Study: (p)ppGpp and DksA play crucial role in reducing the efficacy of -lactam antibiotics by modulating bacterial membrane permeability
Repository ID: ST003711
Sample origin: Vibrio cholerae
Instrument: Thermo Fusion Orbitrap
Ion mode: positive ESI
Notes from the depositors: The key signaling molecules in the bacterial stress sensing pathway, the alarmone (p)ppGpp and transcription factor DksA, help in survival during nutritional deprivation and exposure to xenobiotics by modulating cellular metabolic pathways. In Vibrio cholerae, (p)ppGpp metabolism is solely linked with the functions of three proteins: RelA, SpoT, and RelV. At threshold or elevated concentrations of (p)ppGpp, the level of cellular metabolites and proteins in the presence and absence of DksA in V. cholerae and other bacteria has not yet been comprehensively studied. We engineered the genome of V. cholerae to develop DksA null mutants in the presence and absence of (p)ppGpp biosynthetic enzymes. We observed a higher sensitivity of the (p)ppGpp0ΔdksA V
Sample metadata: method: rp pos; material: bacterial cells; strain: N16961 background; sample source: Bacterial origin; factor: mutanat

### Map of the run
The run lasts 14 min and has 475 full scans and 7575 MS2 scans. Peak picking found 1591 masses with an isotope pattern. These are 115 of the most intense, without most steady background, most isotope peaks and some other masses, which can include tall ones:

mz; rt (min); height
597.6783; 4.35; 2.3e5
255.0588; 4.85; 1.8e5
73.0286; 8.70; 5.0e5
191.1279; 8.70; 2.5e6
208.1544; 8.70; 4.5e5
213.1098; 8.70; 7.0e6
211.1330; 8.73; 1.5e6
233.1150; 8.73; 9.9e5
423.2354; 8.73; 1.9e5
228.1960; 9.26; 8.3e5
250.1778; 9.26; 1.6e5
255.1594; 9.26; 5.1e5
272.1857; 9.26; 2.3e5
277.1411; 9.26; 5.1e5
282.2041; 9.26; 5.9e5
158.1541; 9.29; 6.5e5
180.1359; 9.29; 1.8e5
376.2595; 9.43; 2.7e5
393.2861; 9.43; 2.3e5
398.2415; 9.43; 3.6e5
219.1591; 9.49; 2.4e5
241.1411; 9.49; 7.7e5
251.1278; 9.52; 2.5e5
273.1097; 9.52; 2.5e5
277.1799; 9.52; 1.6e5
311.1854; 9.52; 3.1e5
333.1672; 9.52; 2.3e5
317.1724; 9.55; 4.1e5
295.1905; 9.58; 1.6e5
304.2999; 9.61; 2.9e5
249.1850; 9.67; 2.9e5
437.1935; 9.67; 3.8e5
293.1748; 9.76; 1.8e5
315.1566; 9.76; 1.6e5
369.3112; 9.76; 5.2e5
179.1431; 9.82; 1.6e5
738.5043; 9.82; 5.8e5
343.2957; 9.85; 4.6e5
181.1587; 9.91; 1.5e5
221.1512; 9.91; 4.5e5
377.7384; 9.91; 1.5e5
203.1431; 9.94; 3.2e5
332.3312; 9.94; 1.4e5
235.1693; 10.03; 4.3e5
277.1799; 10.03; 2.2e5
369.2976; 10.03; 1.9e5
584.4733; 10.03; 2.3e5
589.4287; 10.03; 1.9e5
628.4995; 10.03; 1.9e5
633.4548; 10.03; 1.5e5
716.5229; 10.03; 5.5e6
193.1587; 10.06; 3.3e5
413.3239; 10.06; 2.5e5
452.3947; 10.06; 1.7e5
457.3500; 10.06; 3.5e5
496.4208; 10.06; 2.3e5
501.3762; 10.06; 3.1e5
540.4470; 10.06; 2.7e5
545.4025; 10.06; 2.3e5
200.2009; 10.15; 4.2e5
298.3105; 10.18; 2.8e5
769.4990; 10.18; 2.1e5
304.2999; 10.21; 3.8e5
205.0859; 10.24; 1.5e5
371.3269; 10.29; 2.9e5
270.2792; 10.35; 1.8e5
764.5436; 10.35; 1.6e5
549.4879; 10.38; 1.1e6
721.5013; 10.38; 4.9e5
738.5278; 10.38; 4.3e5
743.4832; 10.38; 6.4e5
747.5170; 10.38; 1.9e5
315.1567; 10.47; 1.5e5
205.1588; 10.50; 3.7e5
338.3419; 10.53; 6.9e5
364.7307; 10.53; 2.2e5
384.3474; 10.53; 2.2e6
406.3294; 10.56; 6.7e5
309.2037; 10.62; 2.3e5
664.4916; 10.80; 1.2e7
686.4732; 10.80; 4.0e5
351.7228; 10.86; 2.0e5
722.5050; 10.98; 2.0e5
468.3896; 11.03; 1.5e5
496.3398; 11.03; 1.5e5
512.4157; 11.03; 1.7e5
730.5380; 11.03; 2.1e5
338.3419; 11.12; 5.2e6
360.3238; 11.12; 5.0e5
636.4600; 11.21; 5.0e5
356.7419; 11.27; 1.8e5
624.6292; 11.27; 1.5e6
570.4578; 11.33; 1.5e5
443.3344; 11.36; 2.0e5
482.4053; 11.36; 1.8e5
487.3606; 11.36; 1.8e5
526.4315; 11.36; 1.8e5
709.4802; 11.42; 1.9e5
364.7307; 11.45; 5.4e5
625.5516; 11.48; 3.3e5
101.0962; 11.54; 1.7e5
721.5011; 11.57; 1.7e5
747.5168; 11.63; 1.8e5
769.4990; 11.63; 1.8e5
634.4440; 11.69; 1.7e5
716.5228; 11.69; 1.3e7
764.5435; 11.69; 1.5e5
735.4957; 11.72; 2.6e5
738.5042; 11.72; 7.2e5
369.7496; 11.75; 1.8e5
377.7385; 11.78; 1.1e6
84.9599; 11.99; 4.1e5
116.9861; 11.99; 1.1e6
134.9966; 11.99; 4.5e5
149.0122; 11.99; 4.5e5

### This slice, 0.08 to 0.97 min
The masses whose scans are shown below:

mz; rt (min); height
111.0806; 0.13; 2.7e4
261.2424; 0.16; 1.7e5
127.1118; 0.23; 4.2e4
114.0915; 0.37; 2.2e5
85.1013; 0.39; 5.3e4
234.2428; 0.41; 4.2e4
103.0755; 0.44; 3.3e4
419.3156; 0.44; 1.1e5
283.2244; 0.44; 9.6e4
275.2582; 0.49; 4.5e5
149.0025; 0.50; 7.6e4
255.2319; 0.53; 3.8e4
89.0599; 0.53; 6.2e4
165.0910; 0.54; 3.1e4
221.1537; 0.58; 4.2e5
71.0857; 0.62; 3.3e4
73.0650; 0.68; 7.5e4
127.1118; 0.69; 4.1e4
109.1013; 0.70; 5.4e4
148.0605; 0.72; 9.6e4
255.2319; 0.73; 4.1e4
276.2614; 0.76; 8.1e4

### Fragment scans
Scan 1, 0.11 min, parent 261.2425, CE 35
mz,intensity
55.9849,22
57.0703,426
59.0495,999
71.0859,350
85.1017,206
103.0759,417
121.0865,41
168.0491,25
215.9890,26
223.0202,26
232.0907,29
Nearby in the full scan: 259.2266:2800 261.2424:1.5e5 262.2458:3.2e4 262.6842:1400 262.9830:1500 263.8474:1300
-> C15H33O3+; most likely C15H32O3 as [M+H]+. No structure assigned.
Candidates for C15H32O3 [M+H]+, with the chance of each: 1-[2-(2-methoxyethoxy)ethoxy]decane, CCCCCCCCCCOCCOCCOC, p=0.45; not listed, p=0.55
Peaks: 121.0865 = C5H13O3+ loss of C10H20; 103.0759 = C5H11O2+ loss of C10H22O; 85.1017 = C6H13+ loss of C9H20O3; 71.0859 = C5H11+ loss of C10H22O3; 59.0495 = C3H7O+; 57.0703 = C4H9+

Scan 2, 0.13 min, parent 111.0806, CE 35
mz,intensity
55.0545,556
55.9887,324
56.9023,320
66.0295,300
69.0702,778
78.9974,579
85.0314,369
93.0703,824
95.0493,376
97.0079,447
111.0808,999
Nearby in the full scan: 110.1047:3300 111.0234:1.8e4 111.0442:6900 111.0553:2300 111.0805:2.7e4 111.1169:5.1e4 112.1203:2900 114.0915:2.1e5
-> Composition C7H11O+; not identified further.
Peaks: 111.0808 = C7H11O+ (precursor); 95.0493 = C6H7O+ loss of CH4; 93.0703 = C7H9+ loss of H2O; 69.0702 = C5H9+ loss of C2H2O; 55.0545 = C4H7+ loss of C3H4O

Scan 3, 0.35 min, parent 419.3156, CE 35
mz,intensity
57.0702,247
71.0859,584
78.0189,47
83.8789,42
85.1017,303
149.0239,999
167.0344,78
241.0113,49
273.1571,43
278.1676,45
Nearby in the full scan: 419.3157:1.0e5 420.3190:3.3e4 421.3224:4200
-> Best formula C26H42O4 as [M+H]+; not identified further.
Peaks: 167.0344 = C8H7O4+; 149.0239 = C8H5O3+; 85.1017 = C6H13+; 71.0859 = C5H11+; 57.0702 = C4H9+

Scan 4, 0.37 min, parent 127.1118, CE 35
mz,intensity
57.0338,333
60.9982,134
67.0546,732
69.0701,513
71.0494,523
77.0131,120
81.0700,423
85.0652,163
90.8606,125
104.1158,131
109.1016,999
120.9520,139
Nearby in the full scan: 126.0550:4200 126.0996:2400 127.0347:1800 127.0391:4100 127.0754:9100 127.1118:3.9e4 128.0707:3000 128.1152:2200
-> C8H15O+; most likely C8H14O as [M+H]+. No structure assigned.
Peaks: 109.1016 = C8H13+ loss of H2O; 85.0652 = C5H9O+ loss of C3H6; 81.0700 = C6H9+ loss of C2H6O; 71.0494 = C4H7O+ loss of C4H8; 69.0701 = C5H9+ loss of C3H6O; 67.0546 = C5H7+ loss of C3H8O; 57.0338 = C3H5O+ loss of C5H10

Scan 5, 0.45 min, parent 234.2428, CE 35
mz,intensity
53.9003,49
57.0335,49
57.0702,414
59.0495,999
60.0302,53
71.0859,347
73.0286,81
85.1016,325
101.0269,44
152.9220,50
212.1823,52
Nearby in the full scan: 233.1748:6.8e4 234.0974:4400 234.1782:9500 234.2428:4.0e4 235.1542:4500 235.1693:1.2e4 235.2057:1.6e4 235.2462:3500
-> C13H32NO2+; most likely C13H28O2 as [M+NH4]+. No structure assigned.
Peaks: 85.1016 = C6H13+; 71.0859 = C5H11+; 59.0495 = C3H7O+; 57.0702 = C4H9+; 57.0335 = C3H5O+

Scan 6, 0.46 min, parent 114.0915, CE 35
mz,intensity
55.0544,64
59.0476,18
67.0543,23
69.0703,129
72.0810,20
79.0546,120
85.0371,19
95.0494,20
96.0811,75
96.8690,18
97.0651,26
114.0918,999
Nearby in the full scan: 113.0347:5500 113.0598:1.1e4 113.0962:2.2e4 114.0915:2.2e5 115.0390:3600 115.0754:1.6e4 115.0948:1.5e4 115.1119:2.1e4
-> Composition C6H12NO+; not identified further.
Peaks: 114.0918 = C6H12NO+ (precursor); 97.0651 = C6H9O+ loss of NH3; 96.0811 = C6H10N+ loss of H2O; 79.0546 = C6H7+ loss of H2O + NH3; 72.0810 = C4H10N+ loss of C2H2O; 69.0703 = C5H9+ loss of CH3NO; 67.0543 = C5H7+ loss of CH5NO; 55.0544 = C4H7+ loss of C2H5NO

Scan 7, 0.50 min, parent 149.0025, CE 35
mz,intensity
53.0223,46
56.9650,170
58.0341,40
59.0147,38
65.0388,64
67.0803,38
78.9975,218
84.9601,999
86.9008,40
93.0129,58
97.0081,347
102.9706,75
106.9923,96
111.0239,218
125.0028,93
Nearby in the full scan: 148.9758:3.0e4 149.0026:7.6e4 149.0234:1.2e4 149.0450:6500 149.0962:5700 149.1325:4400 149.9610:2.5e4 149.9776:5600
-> Reads as calcium adduct ion (CaC5H5N2O+).

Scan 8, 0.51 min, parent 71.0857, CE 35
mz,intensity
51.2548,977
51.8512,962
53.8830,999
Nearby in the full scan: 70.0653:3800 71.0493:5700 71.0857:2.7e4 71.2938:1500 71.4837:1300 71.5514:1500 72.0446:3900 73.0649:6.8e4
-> Tentative composition C5H11+. May be an in-source fragment. Some main peaks are unassigned, so the spectrum may be mixed.

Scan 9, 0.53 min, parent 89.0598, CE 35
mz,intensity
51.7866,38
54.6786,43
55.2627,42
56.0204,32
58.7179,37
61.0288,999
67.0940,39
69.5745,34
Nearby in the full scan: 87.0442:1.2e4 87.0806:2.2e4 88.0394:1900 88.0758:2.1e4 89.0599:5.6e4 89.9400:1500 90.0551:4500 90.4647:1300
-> Composition C4H9O2+; not identified further.
Candidates for C4H8O2 [M+H]+, with the chance of each: Ethyl acetate, CCOC(C)=O, p=0.12; Isopropyl formate, CC(C)OC=O, p=0.06; not listed, p=0.82
Peaks: 61.0288 = C2H5O2+ loss of C2H4

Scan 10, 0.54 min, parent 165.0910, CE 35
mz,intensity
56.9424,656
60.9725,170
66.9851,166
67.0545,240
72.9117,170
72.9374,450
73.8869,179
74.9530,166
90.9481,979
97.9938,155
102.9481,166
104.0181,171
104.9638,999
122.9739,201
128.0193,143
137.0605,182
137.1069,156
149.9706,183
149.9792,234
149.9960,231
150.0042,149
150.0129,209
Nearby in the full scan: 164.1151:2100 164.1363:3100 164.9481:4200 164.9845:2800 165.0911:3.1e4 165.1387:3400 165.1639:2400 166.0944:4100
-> Tentative composition C10H13O2+. Some main peaks are unassigned, so the spectrum may be mixed.

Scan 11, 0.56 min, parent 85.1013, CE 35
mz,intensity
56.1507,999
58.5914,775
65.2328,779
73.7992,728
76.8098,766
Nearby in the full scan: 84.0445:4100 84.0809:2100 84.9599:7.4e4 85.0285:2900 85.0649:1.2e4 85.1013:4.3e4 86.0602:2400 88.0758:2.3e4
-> Tentative composition C6H13+. This scan alone may not settle the call. Some main peaks are unassigned, so the spectrum may be mixed. The spectrum may be mixed.

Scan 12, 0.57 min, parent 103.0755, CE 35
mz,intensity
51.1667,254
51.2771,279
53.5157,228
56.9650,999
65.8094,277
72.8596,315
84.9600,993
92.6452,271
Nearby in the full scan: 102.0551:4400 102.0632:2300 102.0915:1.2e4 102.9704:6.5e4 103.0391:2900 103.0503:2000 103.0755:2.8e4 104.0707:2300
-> Tentative composition C5H11O2+. This scan alone may not settle the call. Some main peaks are unassigned, so the spectrum may be mixed. The spectrum may be mixed.

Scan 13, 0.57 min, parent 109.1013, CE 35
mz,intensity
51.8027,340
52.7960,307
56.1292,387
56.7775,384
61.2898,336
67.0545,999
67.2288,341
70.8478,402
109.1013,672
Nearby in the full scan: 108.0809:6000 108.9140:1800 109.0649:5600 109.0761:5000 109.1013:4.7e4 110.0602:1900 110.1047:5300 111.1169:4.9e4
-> Composition C8H13+; not identified further. This scan alone may not settle the call. Some main peaks are unassigned, so the spectrum may be mixed.

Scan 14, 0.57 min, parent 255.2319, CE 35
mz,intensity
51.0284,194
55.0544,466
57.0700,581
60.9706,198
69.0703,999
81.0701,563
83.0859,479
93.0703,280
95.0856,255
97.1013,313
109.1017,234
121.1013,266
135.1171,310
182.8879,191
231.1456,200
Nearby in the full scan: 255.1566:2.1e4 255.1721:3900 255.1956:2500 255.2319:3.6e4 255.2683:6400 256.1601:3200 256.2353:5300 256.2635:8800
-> Composition C16H31O2+; not identified further.
Peaks: 135.1171 = C10H15+; 121.1013 = C9H13+; 109.1017 = C8H13+ loss of C8H18O2; 97.1013 = C7H13+ loss of C9H18O2; 95.0856 = C7H11+ loss of C9H20O2; 93.0703 = C7H9+; 83.0859 = C6H11+ loss of C10H20O2; 81.0701 = C6H9+ loss of C10H22O2; 69.0703 = C5H9+ loss of C11H22O2; 57.0700 = C4H9+ loss of C12H22O2; 55.0544 = C4H7+

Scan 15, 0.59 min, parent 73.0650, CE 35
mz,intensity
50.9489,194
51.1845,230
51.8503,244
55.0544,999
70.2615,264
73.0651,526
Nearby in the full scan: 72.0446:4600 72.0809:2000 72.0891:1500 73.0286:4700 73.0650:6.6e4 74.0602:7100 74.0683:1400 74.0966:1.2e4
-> Composition C4H9O+; not identified further. This scan alone may not settle the call.
Candidates for C4H8O [M+H]+, with the chance of each: 2-methylpropanal, CC(C)C=O, p=0.14; Butanone, CCC(C)=O, p=0.08; Butanal, CCCC=O, p=0.03; not listed, p=0.75
Peaks: 73.0651 = C4H9O+ (precursor); 55.0544 = C4H7+ loss of H2O

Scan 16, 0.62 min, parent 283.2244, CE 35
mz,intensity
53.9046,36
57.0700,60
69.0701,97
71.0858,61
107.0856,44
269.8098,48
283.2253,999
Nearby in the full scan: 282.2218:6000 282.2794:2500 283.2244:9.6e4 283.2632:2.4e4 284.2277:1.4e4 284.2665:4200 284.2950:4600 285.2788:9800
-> C15H32NaO3+; most likely C15H32O3 as [M+Na]+. No structure assigned. Likely class: Organooxygen compounds. This ion alone may not settle the call.
Peaks: 283.2253 = C15H32NaO3+ (precursor); 107.0856 = C8H11+; 71.0858 = C5H11+; 69.0701 = C5H9+; 57.0700 = C4H9+

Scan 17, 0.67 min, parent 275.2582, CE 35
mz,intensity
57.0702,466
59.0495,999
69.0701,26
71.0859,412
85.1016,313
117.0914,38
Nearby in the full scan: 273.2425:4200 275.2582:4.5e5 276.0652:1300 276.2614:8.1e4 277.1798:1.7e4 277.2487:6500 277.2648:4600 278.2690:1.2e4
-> C16H35O3+; most likely C16H34O3 as [M+H]+. No structure assigned.
Candidates for C16H34O3 [M+H]+, with the chance of each: 1-(1-decoxypropan-2-yloxy)propan-2-ol, CCCCCCCCCCOCC(C)OCC(C)O, p=0.11; CC(C)CCCC(C)CCOCC(C)OCC(C)O (in silico), p=0.08; not listed, p=0.81
Peaks: 85.1016 = C6H13+ loss of C10H22O3; 71.0859 = C5H11+; 59.0495 = C3H7O+; 57.0702 = C4H9+

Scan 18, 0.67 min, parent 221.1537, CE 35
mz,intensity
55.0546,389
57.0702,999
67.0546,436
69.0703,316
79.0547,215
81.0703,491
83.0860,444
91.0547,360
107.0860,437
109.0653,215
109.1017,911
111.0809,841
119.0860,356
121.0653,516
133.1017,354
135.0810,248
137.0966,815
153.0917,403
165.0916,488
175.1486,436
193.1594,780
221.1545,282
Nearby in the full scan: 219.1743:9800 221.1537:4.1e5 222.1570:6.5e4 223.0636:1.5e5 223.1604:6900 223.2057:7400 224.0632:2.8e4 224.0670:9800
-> Composition C14H21O2+; not identified further.
Peaks: 221.1545 = C14H21O2+ (precursor); 193.1594 = C13H21O+ loss of CO; 175.1486 = C13H19+ loss of CH2O2; 165.0916 = C10H13O2+ loss of C4H8; 153.0917 = C9H13O2+ loss of C5H8; 137.0966 = C9H13O+ loss of C5H8O; 135.0810 = C9H11O+ loss of C5H10O; 133.1017 = C10H13+ loss of C4H8O2; 121.0653 = C8H9O+ loss of C6H12O; 119.0860 = C9H11+ loss of C5H10O2; 111.0809 = C7H11O+ loss of C7H10O; 109.1017 = C8H13+ loss of C6H8O2; 109.0653 = C7H9O+ loss of C7H12O; 107.0860 = C8H11+ loss of C6H10O2; 91.0547 = C7H7+ loss of C7H14O2; 83.0860 = C6H11+ loss of C8H10O2; 81.0703 = C6H9+ loss of C8H12O2; 79.0547 = C6H7+ loss of C8H14O2; 69.0703 = C5H9+ loss of C9H12O2; 67.0546 = C5H7+ loss of C9H14O2; 57.0702 = C4H9+ loss of C10H12O2; 55.0546 = C4H7+ loss of C10H14O2

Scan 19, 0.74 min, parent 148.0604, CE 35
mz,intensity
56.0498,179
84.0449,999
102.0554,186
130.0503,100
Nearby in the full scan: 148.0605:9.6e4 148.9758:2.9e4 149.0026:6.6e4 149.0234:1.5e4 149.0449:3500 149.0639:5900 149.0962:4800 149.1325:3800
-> [M+H]+ of C5H9NO4: glutamic acid, NC(CCC(=O)O)C(=O)O. Likely class: Carboxylic acids and derivatives.
Candidates for C5H9NO4 [M+H]+, with the chance of each: glutamic acid, NC(CCC(=O)O)C(=O)O, p=0.93; not listed, p=0.07
Peaks: 130.0503 = C5H8NO3+ loss of H2O; 102.0554 = C4H8NO2+ loss of CH2O2; 84.0449 = C4H6NO+ loss of CH2O2 + H2O; 56.0498 = C3H6N+ loss of C2H4O4

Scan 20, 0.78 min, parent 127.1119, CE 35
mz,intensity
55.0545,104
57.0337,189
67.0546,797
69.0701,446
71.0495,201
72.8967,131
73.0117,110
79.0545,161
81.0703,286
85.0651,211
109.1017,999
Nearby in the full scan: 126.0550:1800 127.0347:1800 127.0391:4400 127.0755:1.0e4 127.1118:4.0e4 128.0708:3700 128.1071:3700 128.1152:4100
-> C8H15O+; most likely C8H14O as [M+H]+. No structure assigned.
Peaks: 109.1017 = C8H13+ loss of H2O; 85.0651 = C5H9O+ loss of C3H6; 81.0703 = C6H9+ loss of C2H6O; 79.0545 = C6H7+; 71.0495 = C4H7O+ loss of C4H8; 69.0701 = C5H9+ loss of C3H6O; 67.0546 = C5H7+ loss of C3H8O; 57.0337 = C3H5O+ loss of C5H10; 55.0545 = C4H7+ loss of C4H8O

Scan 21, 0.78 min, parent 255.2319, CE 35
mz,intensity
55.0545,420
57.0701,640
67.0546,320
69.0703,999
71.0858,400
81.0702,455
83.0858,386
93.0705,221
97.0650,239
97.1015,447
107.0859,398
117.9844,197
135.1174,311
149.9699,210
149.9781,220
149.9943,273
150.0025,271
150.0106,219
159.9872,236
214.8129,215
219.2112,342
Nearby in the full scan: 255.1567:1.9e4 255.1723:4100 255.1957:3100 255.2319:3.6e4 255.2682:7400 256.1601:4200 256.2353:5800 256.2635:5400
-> Composition C16H31O2+; not identified further.
Peaks: 219.2112 = C16H27+ loss of 2 H2O; 135.1174 = C10H15+; 107.0859 = C8H11+; 97.1015 = C7H13+ loss of C9H18O2; 97.0650 = C6H9O+ loss of C10H22O; 93.0705 = C7H9+; 83.0858 = C6H11+ loss of C10H20O2; 81.0702 = C6H9+ loss of C10H22O2; 71.0858 = C5H11+ loss of C11H20O2; 69.0703 = C5H9+ loss of C11H22O2; 67.0546 = C5H7+ loss of C11H24O2; 57.0701 = C4H9+ loss of C12H22O2; 55.0545 = C4H7+

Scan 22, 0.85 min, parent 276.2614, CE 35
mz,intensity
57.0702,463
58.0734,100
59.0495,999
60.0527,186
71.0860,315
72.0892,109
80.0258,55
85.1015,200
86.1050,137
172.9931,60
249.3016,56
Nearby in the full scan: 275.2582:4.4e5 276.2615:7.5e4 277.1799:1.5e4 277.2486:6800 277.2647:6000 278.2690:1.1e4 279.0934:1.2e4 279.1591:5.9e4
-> C16H35O3+; most likely C16H34O3 as [M+H]+. No structure assigned. The selected precursor is its M+1 isotope peak.

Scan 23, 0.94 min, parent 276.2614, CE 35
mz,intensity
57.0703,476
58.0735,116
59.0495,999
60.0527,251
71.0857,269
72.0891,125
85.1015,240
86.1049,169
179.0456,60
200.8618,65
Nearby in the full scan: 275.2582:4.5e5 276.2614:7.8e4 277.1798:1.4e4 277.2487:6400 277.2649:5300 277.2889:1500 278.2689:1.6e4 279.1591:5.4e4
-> C16H35O3+; most likely C16H34O3 as [M+H]+. No structure assigned. The selected precursor is its M+1 isotope peak.

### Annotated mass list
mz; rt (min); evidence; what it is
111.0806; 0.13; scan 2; C7H11O+
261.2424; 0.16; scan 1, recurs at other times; probably C15H32O3 [M+H]+ (perhaps background, or a peak's tail)
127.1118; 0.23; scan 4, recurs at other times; probably C8H14O [M+H]+ (perhaps background, or a peak's tail)
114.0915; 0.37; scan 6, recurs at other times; C6H12NO+ (perhaps background, or a peak's tail)
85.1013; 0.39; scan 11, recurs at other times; tentatively C6H13+ (the spectrum may be mixed) (perhaps background, or a peak's tail)
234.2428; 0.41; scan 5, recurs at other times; probably C13H28O2 [M+NH4]+ (perhaps background, or a peak's tail)
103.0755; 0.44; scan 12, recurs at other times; tentatively C5H11O2+ (the spectrum may be mixed) (perhaps background, or a peak's tail)
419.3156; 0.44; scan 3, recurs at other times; probably C26H42O4 [M+H]+ (perhaps background, or a peak's tail)
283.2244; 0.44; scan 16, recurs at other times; probably C15H32O3 [M+Na]+ (perhaps background, or a peak's tail)
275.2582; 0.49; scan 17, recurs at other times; probably C16H34O3 [M+H]+ (perhaps background, or a peak's tail)
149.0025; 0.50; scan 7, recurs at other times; probably a calcium adduct ion (perhaps background, or a peak's tail)
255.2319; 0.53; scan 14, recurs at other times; C16H31O2+ (perhaps background, or a peak's tail)
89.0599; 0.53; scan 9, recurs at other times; C4H9O2+ (perhaps background, or a peak's tail)
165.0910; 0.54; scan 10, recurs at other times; tentatively C10H13O2+ (the spectrum may be mixed) (perhaps background, or a peak's tail)
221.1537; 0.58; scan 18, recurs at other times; C14H21O2+ (perhaps background, or a peak's tail)
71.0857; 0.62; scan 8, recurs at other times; tentatively C5H11+ (the spectrum may be mixed) (perhaps background, or a peak's tail)
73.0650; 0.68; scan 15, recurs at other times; probably C4H9O+ (perhaps background, or a peak's tail)
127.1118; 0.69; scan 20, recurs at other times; probably C8H14O [M+H]+ (perhaps background, or a peak's tail)
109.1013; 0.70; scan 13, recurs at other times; probably C8H13+ (the spectrum may be mixed) (perhaps background, or a peak's tail)
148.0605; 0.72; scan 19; glutamic acid, C5H9NO4 [M+H]+
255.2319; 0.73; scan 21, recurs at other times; C16H31O2+ (perhaps background, or a peak's tail)
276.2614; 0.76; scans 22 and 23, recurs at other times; perhaps an isotope peak of C16H35O3+ (perhaps background, or a peak's tail)